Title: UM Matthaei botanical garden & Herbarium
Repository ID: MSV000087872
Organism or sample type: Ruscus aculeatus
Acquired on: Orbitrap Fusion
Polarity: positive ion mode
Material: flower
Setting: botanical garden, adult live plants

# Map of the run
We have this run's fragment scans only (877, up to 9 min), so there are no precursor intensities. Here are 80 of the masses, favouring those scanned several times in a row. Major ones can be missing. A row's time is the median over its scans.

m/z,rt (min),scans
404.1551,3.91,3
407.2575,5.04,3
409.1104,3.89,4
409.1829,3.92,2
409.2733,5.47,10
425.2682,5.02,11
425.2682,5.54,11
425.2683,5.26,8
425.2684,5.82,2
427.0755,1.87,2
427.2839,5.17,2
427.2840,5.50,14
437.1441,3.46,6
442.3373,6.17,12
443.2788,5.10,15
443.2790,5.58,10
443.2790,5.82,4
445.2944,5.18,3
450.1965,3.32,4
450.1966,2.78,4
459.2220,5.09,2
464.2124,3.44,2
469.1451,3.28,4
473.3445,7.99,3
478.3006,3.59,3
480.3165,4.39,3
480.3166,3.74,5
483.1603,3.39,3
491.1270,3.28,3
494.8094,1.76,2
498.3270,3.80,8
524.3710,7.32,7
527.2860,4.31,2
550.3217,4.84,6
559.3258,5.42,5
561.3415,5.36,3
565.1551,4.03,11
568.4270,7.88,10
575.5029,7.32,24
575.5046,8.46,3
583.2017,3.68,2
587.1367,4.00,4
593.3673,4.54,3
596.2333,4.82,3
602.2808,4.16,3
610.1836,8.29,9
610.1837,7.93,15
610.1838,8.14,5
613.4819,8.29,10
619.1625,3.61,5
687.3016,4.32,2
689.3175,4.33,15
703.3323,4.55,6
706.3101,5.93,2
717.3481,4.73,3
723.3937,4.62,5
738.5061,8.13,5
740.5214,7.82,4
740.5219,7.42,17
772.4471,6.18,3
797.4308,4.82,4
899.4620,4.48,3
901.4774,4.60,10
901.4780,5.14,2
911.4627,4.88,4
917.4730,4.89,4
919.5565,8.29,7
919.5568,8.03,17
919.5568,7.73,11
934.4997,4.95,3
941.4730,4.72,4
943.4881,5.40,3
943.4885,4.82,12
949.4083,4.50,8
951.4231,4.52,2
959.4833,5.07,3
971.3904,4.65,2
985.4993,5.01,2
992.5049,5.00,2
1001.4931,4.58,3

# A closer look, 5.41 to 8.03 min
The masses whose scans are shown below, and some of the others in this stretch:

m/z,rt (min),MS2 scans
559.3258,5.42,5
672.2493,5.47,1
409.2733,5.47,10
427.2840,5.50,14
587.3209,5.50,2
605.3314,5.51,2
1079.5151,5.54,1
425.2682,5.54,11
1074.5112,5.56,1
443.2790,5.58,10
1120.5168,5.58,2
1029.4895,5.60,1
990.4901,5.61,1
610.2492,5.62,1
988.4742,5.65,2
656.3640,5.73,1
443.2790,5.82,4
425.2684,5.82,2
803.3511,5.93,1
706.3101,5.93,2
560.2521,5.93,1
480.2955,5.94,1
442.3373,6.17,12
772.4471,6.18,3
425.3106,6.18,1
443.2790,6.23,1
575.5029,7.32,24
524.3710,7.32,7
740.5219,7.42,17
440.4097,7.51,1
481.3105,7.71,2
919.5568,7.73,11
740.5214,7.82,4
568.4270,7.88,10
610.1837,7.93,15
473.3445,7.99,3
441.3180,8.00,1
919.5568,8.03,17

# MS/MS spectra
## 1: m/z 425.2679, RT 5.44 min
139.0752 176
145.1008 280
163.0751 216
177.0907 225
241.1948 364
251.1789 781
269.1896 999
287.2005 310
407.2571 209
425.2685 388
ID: Ion formula C27H37O4+; adduct and structure open. Possibly formed in the source. Confidence 0.99.
Peak assignments: 425.2685 precursor; 407.2571 C27H35O3+ (H2O lost); 287.2005 C19H27O2+; 269.1896 C19H25O+; 251.1789 C19H23+; 241.1948 C18H25+; 177.0907 C11H13O2+; 163.0751 C10H11O2+; 145.1008 C11H13+; 139.0752 C8H11O2+

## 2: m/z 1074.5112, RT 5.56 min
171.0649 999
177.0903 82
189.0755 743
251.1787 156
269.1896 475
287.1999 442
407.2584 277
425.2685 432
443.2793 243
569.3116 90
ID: Ion formula probably C51H80NO23+. Confidence 0.53.
Peak assignments: 443.2793 C27H39O5+; 425.2685 C27H37O4+; 407.2584 C27H35O3+; 287.1999 C19H27O2+; 269.1896 C19H25O+; 251.1787 C19H23+; 189.0755 C8H13O5+; 177.0903 C11H13O2+; 171.0649 C8H11O4+

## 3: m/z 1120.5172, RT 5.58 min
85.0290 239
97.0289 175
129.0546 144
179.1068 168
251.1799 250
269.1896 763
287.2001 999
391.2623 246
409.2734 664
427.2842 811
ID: Likely formula C52H78O25 ([M+NH4]+, ion C52H82NO25+). Confidence 0.89. Likely class: Steroids and steroid derivatives.
Peak assignments: 427.2842 C27H39O4+; 409.2734 C27H37O3+; 391.2623 C27H35O2+; 287.2001 C19H27O2+; 269.1896 C19H25O+; 251.1799 C19H23+; 179.1068 C11H15O2+; 129.0546 C6H9O3+; 97.0289 C5H5O2+; 85.0290 C4H5O2+

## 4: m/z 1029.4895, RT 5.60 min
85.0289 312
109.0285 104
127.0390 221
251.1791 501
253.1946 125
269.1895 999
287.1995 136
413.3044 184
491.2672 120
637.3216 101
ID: Likely formula C50H76O22 ([M+H]+, ion C50H77O22+). Confidence 0.76. Likely class: Steroids and steroid derivatives.
Peak assignments: 637.3216 C33H49O12+; 413.3044 C27H41O3+; 269.1895 C19H25O+; 253.1946 C19H25+; 251.1791 C19H23+; 127.0390 C6H7O3+; 109.0285 C6H5O2+; 85.0289 C4H5O2+

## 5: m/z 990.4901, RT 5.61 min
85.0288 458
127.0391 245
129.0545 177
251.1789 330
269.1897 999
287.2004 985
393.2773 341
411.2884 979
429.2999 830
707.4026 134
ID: Likely formula C47H72O21 ([M+NH4]+, ion C47H76NO21+). Confidence 0.99. Likely class: Steroids and steroid derivatives.
Peak assignments: 707.4026 C38H59O12+; 429.2999 C27H41O4+; 411.2884 C27H39O3+; 287.2004 C19H27O2+; 269.1897 C19H25O+; 251.1789 C19H23+; 129.0545 C6H9O3+; 127.0391 C6H7O3+; 85.0288 C4H5O2+

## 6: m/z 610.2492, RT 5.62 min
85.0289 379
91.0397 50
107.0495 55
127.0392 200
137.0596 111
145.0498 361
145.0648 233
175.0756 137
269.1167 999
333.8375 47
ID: Likely formula C29H36O13 ([M+NH4]+, ion C29H40NO13+). Confidence 0.97.
Peak assignments: 269.1167 C17H17O3+; 175.0756 C11H11O2+; 145.0648 C10H9O+; 145.0498 C6H9O4+; 137.0596 C8H9O2+; 127.0392 C6H7O3+; 107.0495 C7H7O+; 91.0397 C3H7O3+; 85.0289 C4H5O2+

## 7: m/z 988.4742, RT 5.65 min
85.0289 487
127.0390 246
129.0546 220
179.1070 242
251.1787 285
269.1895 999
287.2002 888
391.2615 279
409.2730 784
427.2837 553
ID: Likely formula C47H70O21 ([M+NH4]+, ion C47H74NO21+). Confidence 0.98. Likely class: Steroids and steroid derivatives.
Peak assignments: 427.2837 C27H39O4+; 409.2730 C27H37O3+; 287.2002 C19H27O2+; 269.1895 C19H25O+; 251.1787 C19H23+; 179.1070 C11H15O2+; 129.0546 C6H9O3+; 127.0390 C6H7O3+; 85.0289 C4H5O2+

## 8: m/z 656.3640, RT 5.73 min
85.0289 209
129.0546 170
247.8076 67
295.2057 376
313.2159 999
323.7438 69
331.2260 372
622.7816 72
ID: Likely formula C33H50O12 ([M+NH4]+, ion C33H54NO12+). Confidence 0.99. Likely class: Steroids and steroid derivatives.
Peak assignments: 331.2260 C21H31O3+; 313.2159 C21H29O2+; 295.2057 C21H27O+; 129.0546 C6H9O3+; 85.0289 C4H5O2+

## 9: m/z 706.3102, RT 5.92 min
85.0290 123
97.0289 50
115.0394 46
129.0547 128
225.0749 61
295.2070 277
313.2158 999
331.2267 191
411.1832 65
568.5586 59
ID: Likely formula C32H48O14S ([M+NH4]+, ion C32H52NO14S+). Confidence 0.96. Likely class: Steroids and steroid derivatives.
Peak assignments: 411.1832 C21H31O6S+; 331.2267 C21H31O3+; 313.2158 C21H29O2+; 225.0749 C11H13O5+; 129.0547 C6H9O3+; 115.0394 C5H7O3+; 97.0289 C5H5O2+; 85.0290 C4H5O2+
Ranked candidates for C32H48O14S [M+NH4]+: CC(=O)C1=CCC2C3CC=C4CC(OS(=O)(=O)O)CC(OC5OCC(O)C(O)C5OC5OC(C)C(O)C(O)C5O)C4(C)C3CCC12C (in silico): 21%; not listed: 79%

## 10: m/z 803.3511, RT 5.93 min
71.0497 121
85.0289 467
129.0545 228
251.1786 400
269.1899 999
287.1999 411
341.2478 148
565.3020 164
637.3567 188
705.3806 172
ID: Small ions: 129.0545 C6H9O3+, 85.0289 C4H5O2+, 71.0497 C4H7O+.

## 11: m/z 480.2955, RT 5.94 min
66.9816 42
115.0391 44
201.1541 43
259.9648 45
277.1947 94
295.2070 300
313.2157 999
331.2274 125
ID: Ion formula C26H42NO7+; adduct and structure open. Confidence 0.99.
Peak assignments: 331.2274 C21H31O3+; 313.2157 C21H29O2+; 115.0391 C5H7O3+

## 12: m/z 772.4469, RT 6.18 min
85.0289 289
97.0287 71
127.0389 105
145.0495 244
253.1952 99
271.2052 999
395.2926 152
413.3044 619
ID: Likely formula C39H62O14 ([M+NH4]+, ion C39H66NO14+). Confidence 0.99. Likely class: Steroids and steroid derivatives.
Peak assignments: 413.3044 C27H41O3+; 271.2052 C19H27O+; 253.1952 C19H25+; 145.0495 C6H9O4+; 127.0389 C6H7O3+; 97.0287 C5H5O2+; 85.0289 C4H5O2+
Ranked candidates for C39H62O14 [M+NH4]+: C=C1CCC2(OC1)OC1CC3C4CCC5CC(OC6OC(CO)C(O)C(O)C6OC6OC(CO)C(O)C(O)C6O)CCC5(C)C4CC(O)C3(C)C1C2C: 10%; not listed: 90%

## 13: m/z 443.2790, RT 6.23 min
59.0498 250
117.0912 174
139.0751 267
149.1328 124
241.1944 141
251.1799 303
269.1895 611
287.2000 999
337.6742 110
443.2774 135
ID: Likely formula C27H38O5 ([M+H]+, ion C27H39O5+). Confidence 0.83.
Peak assignments: 443.2774 precursor; 287.2000 C19H27O2+; 269.1895 C19H25O+; 251.1799 C19H23+; 241.1944 C18H25+; 149.1328 C11H17+; 139.0751 C8H11O2+; 117.0912 C6H13O2+; 59.0498 C3H7O+
Ranked candidates for C27H38O5 [M+H]+: C=C1COC2(OC3CC4C5CC=C6CC(O)CC(O)C6(C)C5CCC4(C)C3C2C)C(=O)C1 (in silico): 11%; not listed: 89%

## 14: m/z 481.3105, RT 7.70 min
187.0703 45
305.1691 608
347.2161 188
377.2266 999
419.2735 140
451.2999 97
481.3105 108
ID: Ranked ion formulas (unconfirmed): C24H50O5PS+, score 0.09.

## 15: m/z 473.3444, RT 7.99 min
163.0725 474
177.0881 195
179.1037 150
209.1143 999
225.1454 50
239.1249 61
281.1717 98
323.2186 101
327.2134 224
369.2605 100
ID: Ion formula probably C24H50NaO7+. Another ion of the same compound would help confirm this. Confidence 0.60.
Peak assignments: 369.2605 C19H38NaO5+; 327.2134 C16H32NaO5+; 225.1454 C11H22NaO3+

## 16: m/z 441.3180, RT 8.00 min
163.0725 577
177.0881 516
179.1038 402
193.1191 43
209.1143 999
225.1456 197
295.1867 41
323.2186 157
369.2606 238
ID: No annotation.

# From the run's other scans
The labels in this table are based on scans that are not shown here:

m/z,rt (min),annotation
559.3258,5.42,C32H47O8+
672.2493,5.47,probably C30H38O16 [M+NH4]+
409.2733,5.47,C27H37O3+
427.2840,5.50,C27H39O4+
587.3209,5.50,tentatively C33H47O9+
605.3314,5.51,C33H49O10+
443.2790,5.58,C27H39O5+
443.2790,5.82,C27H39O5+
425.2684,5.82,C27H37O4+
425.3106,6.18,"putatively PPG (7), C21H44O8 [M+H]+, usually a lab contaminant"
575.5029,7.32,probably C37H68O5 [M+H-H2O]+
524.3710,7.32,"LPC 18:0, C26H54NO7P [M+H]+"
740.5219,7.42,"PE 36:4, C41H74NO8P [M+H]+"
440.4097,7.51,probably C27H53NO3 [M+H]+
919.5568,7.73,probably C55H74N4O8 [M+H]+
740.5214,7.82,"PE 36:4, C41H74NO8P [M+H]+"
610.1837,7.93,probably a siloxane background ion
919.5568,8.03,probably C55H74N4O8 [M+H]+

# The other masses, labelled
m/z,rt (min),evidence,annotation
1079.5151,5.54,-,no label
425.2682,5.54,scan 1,C27H37O4+
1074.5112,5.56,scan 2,tentatively C51H80NO23+
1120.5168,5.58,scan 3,probably C52H78O25 [M+NH4]+
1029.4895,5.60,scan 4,probably C50H76O22 [M+H]+
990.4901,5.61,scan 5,probably C47H72O21 [M+NH4]+
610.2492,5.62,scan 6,probably C29H36O13 [M+NH4]+
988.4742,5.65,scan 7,probably C47H70O21 [M+NH4]+
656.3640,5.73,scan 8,probably C33H50O12 [M+NH4]+
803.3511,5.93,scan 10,no label
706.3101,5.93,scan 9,probably C32H48O14S [M+NH4]+
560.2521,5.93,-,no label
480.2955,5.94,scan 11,C26H42NO7+
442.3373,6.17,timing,"probably [M+NH4]+ of the molecule that gives 425.3106 (putatively PPG (7)), usually a lab contaminant"
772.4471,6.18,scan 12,probably C39H62O14 [M+NH4]+
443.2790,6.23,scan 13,probably C27H38O5 [M+H]+
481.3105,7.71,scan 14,no label
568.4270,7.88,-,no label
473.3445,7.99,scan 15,tentatively C24H50NaO7+
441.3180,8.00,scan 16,no label

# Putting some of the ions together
- At 6.18 min, 2 masses probably come from one molecule, putatively PPG (7) (C21H44O8), usually a lab contaminant: 425.3106 [M+H]+ and 442.3373 [M+NH4]+.